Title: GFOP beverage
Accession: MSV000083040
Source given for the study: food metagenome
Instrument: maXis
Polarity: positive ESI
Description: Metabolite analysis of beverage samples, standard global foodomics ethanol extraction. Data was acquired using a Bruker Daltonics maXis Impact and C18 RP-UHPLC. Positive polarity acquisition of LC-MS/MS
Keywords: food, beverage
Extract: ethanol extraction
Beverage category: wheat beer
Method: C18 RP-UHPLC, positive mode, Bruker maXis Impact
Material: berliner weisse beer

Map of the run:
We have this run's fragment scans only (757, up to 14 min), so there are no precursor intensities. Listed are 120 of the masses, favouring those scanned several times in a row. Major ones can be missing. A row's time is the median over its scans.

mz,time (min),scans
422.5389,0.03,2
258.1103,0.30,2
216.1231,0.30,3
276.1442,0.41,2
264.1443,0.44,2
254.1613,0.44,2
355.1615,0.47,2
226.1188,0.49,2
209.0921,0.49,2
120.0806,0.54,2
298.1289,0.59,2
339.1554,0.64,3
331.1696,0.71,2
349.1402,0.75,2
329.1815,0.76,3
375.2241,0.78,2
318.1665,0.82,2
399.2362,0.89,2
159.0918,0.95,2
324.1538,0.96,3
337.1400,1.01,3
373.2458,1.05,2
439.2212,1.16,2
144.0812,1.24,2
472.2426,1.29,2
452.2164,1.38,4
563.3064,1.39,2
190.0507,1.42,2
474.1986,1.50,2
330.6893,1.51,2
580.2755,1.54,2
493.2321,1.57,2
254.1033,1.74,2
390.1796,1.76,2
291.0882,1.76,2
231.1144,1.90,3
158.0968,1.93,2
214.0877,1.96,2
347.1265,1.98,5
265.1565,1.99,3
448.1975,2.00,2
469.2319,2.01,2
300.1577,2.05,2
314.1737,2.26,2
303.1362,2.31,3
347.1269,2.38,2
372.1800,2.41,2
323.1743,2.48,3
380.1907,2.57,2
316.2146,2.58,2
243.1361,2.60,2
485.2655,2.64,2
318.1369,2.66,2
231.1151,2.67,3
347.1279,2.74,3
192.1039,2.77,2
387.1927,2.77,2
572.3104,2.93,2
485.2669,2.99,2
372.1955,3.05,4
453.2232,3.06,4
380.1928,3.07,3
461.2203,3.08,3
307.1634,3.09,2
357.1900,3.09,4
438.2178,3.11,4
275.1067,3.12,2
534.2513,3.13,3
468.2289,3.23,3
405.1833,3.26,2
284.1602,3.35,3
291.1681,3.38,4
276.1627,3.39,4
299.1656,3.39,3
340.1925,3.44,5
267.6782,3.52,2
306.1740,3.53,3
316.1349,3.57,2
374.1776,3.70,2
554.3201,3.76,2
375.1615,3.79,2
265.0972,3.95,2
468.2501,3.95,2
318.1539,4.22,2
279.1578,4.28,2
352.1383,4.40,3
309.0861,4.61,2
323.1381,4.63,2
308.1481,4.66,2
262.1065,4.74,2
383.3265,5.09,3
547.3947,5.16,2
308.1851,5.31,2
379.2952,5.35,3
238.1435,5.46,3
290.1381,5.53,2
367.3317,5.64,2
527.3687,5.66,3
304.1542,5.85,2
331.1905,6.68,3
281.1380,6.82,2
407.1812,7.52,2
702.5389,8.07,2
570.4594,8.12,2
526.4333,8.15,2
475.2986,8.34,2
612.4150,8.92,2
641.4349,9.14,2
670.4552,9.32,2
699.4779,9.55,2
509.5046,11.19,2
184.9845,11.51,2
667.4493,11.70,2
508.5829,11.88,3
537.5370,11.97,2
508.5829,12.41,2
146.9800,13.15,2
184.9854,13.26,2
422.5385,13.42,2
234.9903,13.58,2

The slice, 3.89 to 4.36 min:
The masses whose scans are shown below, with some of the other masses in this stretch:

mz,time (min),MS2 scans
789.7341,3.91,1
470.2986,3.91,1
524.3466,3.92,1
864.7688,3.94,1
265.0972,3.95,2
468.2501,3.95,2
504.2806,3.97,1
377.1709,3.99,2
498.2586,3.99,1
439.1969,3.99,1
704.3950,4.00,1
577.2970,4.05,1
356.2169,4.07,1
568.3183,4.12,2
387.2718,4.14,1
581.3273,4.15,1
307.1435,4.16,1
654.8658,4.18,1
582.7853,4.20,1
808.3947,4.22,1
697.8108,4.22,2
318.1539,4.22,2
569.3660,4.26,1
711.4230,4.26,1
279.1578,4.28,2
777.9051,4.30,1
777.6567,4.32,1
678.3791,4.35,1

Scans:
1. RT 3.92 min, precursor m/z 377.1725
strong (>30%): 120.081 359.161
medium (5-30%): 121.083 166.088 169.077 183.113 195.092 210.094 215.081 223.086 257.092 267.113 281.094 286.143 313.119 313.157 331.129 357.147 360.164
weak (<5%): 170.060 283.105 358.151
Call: C19H25N2O6+; most likely C19H24N2O6 as [M+H]+. No structure assigned.
Peak formulas, by exact mass:
  120.081 C8H10N+
  166.088 C9H12NO2+
  169.077 C11H9N2+
  170.060 C11H8NO+
  183.113 C9H15N2O2+
  195.092 C13H11N2+
  215.081 C12H11N2O2+
  257.092 C14H13N2O3+
  267.113 C16H15N2O2+
  281.094 C16H13N2O3+
  286.143 C17H20NO3+
  313.119 C17H17N2O4+
  313.157 C18H21N2O3+
  331.129 C17H19N2O5+
  359.161 C19H23N2O5+

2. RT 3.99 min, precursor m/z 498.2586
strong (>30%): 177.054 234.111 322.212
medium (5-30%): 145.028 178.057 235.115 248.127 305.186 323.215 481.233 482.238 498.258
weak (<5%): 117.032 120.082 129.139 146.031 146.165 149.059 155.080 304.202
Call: The ion is C27H36N3O6+.
Peak formulas, by exact mass:
  145.028 C9H5O2+
  177.054 C10H9O3+
  234.111 C13H16NO3+
  305.186 C17H25N2O3+
  322.212 C17H28N3O3+
  481.233 C27H33N2O6+
  498.258 precursor

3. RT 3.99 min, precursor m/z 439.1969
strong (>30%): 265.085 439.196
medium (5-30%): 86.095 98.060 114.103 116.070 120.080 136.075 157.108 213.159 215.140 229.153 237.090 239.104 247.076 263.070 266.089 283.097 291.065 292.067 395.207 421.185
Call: Tentatively NC(N)=NCCCCNC(=O)C1c2cc(C=CC(=O)O)ccc2OC1c1ccc(O)cc1 or a related isomer (C23H26N4O5, [M+H]+).
Peak formulas, by exact mass:
  86.095 C5H12N+
  98.060 C5H8NO+
  114.103 C5H12N3+
  116.070 C5H10NO2+
  120.080 C8H10N+
  136.075 C8H10NO+
  157.108 C6H13N4O+
  213.159 C11H21N2O2+
  215.140 C10H19N2O3+
  229.153 C11H21N2O3+
  247.076 C17H11O2+
  263.070 C17H11O3+
  265.085 C17H13O3+
  283.097 C17H15O4+
  291.065 C18H11O4+
  395.207 C22H27N4O3+
  421.185 C23H25N4O4+
  439.196 precursor
Possible structures for C23H26N4O5 [M+H]+ (probability):
  NC(N)=NCCCCNC(=O)C1c2cc(C=CC(=O)O)ccc2OC1c1ccc(O)cc1 (0.38)
  NC(N)=NCCCCNC(=O)C=Cc1ccc2c(c1)C(C(=O)O)C(c1ccc(O)cc1)O2 (0.07)
  N=C(N)NCCCCNC(=O)C1C(=Cc2ccc(O)cc2)C(=O)OC1c1ccc(O)cc1 (in silico) (0.03)
  none of these (0.52)

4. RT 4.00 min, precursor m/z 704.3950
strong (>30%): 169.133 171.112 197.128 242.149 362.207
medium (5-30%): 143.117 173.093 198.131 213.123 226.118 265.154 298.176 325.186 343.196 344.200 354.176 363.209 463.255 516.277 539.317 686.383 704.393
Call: C34H54N7O9+; most likely C34H53N7O9 as [M+H]+. No structure assigned.
Peak formulas, by exact mass:
  143.117 C7H15N2O+
  169.133 C9H17N2O+
  171.112 C8H15N2O2+
  173.093 C7H13N2O3+
  197.128 C10H17N2O2+
  213.123 C10H17N2O3+
  226.118 C10H16N3O3+
  242.149 C11H20N3O3+
  265.154 C14H21N2O3+
  686.383 C34H52N7O8+
  704.393 precursor

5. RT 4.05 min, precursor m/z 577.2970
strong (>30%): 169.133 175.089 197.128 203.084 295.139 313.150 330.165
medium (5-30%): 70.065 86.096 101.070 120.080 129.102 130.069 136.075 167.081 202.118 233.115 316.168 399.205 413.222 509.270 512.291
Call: Fragments with one fitting formula: 101.070 C4H9N2O+, 86.096 C5H12N+, 70.065 C4H8N+.

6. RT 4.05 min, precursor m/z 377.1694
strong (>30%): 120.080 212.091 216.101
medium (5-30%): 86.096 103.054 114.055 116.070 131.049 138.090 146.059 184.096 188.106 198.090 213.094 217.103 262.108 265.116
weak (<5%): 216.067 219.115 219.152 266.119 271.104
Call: Best ion formula, uncertain: C19H25N2O6+.
Peak formulas, by exact mass:
  86.096 C5H12N+
  103.054 C8H7+
  114.055 C5H8NO2+
  116.070 C5H10NO2+
  120.080 C8H10N+
  131.049 C9H7O+
  138.090 C8H12NO+
  146.059 C9H8NO+
  184.096 C9H14NO3+
  188.106 C12H14NO+
  198.090 C13H12NO+
  212.091 C10H14NO4+
  216.101 C13H14NO2+
  262.108 C14H16NO4+
  265.116 C13H17N2O4+

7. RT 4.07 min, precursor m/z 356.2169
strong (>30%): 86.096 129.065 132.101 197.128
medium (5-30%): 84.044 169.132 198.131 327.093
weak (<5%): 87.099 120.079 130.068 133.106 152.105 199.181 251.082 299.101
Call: The ion is C17H30N3O5+.
Peak formulas, by exact mass:
  84.044 C4H6NO+
  86.096 C5H12N+
  129.065 C5H9N2O2+
  132.101 C6H14NO2+
  197.128 C10H17N2O2+

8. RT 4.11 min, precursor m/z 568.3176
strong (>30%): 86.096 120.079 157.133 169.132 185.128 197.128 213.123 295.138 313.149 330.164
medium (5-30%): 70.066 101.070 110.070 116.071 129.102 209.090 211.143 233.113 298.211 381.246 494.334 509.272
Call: Best ion formula, uncertain: C29H46NO10+. The call may need more than this one scan. Much of the strong signal is not assigned to this ion.

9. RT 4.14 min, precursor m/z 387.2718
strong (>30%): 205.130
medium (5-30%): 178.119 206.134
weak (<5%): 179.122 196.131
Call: The ion is C20H36N4NaO2+.
Peak formulas, by exact mass:
  205.130 C10H18N2NaO+

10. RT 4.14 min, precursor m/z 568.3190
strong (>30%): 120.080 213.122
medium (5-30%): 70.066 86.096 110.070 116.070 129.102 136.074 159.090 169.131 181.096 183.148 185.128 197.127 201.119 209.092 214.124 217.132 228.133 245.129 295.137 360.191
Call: Fragments with one fitting formula: 116.070 C5H10NO2+, 86.096 C5H12N+, 70.066 C4H8N+.

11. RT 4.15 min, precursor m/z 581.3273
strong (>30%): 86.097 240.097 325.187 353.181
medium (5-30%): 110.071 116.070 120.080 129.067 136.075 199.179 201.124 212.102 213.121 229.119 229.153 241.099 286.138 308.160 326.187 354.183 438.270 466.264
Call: C27H45N6O8+; most likely C27H44N6O8 as [M+H]+. No structure assigned.
Peak formulas, by exact mass:
  86.097 C5H12N+
  110.071 C5H8N3+
  116.070 C5H10NO2+
  120.080 C8H10N+
  129.067 C5H9N2O2+
  136.075 C8H10NO+
  199.179 C11H23N2O+
  201.124 C9H17N2O3+
  213.121 C5H17N4O5+
  240.097 C10H14N3O4+
  308.160 C15H22N3O4+
  326.187 C19H24N3O2+
  438.270 C21H36N5O5+
  466.264 C22H36N5O6+

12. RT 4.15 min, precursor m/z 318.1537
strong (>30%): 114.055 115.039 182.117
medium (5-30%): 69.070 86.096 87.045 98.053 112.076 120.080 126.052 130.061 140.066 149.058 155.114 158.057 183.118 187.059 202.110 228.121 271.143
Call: Fragments with one fitting formula: 114.055 C5H8NO2+, 87.045 C4H7O2+, 86.096 C5H12N+, 69.070 C5H9+.

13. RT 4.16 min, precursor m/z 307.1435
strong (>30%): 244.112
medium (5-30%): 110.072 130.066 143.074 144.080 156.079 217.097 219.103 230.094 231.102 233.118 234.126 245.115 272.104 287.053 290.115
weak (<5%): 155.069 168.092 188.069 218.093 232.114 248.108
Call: Tentatively O=C(O)C1Cc2c([nH]c3ccccc23)C(Cc2ccccc2)N1 (C19H18N2O2, [M+H]+).
Peak formulas, by exact mass:
  130.066 C9H8N+
  144.080 C10H10N+
  188.069 C11H10NO2+
  217.097 C12H13N2O2+
  232.114 C17H14N+
  234.126 C17H16N+
  244.112 C18H14N+
  248.108 C17H14NO+
  272.104 C19H14NO+
  290.115 C19H16NO2+
Possible structures for C19H18N2O2 [M+H]+ (probability):
  O=C(O)C1Cc2c([nH]c3ccccc23)C(Cc2ccccc2)N1 (0.67)
  none of these (0.33)

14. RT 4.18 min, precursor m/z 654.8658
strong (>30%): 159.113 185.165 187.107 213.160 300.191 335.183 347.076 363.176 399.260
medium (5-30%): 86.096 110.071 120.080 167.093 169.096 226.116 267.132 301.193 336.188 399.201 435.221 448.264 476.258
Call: Fragments with one fitting formula: 86.096 C5H12N+.

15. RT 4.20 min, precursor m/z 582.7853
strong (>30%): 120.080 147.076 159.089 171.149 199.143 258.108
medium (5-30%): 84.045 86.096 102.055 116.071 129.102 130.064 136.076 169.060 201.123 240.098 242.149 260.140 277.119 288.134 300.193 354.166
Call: Fragments with one fitting formula: 116.071 C5H10NO2+, 102.055 C4H8NO2+, 86.096 C5H12N+, 84.045 C4H6NO+.

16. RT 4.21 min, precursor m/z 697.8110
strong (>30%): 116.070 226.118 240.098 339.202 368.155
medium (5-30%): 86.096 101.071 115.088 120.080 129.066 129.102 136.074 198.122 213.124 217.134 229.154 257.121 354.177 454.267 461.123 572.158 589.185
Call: Fragments with one fitting formula: 116.070 C5H10NO2+, 115.088 C5H11N2O+, 101.071 C4H9N2O+, 86.096 C5H12N+.

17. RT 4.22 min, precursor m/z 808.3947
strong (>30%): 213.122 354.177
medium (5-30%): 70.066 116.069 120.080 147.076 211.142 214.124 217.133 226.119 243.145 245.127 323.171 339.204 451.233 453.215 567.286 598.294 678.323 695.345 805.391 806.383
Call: Fragments with one fitting formula: 70.066 C4H8N+.

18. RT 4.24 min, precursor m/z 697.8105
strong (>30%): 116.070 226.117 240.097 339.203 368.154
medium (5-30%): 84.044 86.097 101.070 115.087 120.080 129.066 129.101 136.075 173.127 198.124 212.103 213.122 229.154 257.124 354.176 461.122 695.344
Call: Fragments with one fitting formula: 116.070 C5H10NO2+, 115.087 C5H11N2O+, 101.070 C4H9N2O+, 86.097 C5H12N+.

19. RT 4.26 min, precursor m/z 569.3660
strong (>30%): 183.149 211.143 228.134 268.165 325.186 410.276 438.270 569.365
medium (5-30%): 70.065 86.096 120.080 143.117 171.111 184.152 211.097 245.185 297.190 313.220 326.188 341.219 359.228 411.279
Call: Best ion formula, uncertain: C27H49N6O7+.
Peak formulas, by exact mass:
  70.065 C4H8N+
  86.096 C5H12N+
  120.080 C8H10N+
  183.149 C10H19N2O+
  228.134 C10H18N3O3+
  245.185 C12H25N2O3+
  268.165 C13H22N3O3+
  313.220 C10H29N6O5+
  341.219 C16H29N4O4+
  410.276 C20H36N5O4+
  438.270 C21H36N5O5+
  569.365 precursor
Possible structures for C27H48N6O7 [M+H]+ (probability):
  CC(C)CC(NC(=O)CNC(=O)C(CC(C)C)NC(=O)C1CCCN1)C(=O)NC(CC(C)C)C(=O)NCC(=O)O (0.19)
  CCC(C)C(NC(=O)C(CC(N)=O)NC(=O)C(NC(=O)C1CCCN1)C(C)CC)C(=O)NC(CC(C)C)C(=O)O (in silico) (0.04)
  CCC(C)C(NC(=O)C(NC(=O)C(CC(N)=O)NC(=O)C(NC(=O)C1CCCN1)C(C)CC)C(C)CC)C(=O)O (in silico) (0.04)
  none of these (0.73)

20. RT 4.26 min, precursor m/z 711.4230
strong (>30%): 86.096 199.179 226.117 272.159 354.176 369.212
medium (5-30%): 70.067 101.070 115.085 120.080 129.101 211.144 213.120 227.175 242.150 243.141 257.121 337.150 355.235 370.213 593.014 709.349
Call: Fragments with one fitting formula: 115.085 C5H11N2O+, 101.070 C4H9N2O+, 86.096 C5H12N+.

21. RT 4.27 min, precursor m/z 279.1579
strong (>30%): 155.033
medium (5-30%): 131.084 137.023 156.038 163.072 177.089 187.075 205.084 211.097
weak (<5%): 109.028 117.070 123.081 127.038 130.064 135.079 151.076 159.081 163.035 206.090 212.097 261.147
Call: C16H23O4+; most likely C16H22O4 as [M+H]+. No structure assigned.
Peak formulas, by exact mass:
  127.038 C6H7O3+
  135.079 C9H11O+
  137.023 C7H5O3+
  155.033 C7H7O4+
  205.084 C12H13O3+
  211.097 C11H15O4+
Possible structures for C16H22O4 [M+H]+ (probability):
  CC(C)=CCC1=C(O)C(O)(CC=C(C)C)C(=O)CC1=O (0.44)
  none of these (0.56)

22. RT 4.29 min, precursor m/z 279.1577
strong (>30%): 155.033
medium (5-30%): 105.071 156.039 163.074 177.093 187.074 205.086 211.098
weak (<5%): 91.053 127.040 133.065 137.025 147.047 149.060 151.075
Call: C16H23O4+; most likely C16H22O4 as [M+H]+. No structure assigned.
Peak formulas, by exact mass:
  91.053 C7H7+
  105.071 C8H9+
  127.040 C6H7O3+
  133.065 C9H9O+
  149.060 C9H9O2+
  155.033 C7H7O4+
  163.074 C10H11O2+
  205.086 C12H13O3+
  211.098 C11H15O4+
Possible structures for C16H22O4 [M+H]+ (probability):
  CC(C)=CCC1=C(O)C(O)(CC=C(C)C)C(=O)CC1=O (0.43)
  none of these (0.57)

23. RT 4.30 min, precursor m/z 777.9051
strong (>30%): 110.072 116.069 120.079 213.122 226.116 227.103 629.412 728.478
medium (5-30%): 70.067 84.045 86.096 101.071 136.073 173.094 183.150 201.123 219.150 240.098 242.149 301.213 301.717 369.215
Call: Fragments with one fitting formula: 116.069 C5H10NO2+, 101.071 C4H9N2O+, 86.096 C5H12N+, 84.045 C4H6NO+.

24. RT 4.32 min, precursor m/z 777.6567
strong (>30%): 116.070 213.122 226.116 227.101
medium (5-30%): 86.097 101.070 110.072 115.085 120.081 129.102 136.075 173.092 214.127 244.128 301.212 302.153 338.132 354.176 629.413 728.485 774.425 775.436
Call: Fragments with one fitting formula: 120.081 C8H10N+, 116.070 C5H10NO2+, 115.085 C5H11N2O+, 101.070 C4H9N2O+, 86.097 C5H12N+.

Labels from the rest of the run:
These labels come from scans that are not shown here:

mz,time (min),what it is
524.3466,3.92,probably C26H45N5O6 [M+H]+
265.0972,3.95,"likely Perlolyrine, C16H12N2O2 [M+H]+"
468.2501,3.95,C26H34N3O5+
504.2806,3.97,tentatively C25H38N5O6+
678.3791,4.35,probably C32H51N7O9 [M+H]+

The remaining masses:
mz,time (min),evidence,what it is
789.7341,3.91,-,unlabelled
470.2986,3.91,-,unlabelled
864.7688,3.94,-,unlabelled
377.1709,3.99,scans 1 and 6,probably C19H24N2O6 [M+H]+
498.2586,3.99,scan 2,C27H36N3O6+
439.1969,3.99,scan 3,"tentatively NC(N)=NCCCCNC(=O)C1c2cc(C=CC(=O)O)ccc2OC1c1ccc(O)cc1 or an isomer, C23H26N4O5 [M+H]+"
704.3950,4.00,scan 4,probably C34H53N7O9 [M+H]+
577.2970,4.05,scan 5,unlabelled
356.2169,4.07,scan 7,C17H30N3O5+
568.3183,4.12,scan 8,tentatively C29H46NO10+ (the spectrum may be mixed)
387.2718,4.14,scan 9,C20H36N4NaO2+
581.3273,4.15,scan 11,probably C27H44N6O8 [M+H]+
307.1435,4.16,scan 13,"tentatively O=C(O)C1Cc2c([nH]c3ccccc23)C(Cc2ccccc2)N1, C19H18N2O2 [M+H]+"
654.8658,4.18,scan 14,unlabelled
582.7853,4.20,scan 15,unlabelled
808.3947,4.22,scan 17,unlabelled
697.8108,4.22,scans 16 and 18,unlabelled
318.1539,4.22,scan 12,unlabelled
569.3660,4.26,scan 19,tentatively C27H49N6O7+
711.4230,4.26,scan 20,unlabelled
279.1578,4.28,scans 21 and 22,probably C16H22O4 [M+H]+
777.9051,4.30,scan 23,unlabelled
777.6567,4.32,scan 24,unlabelled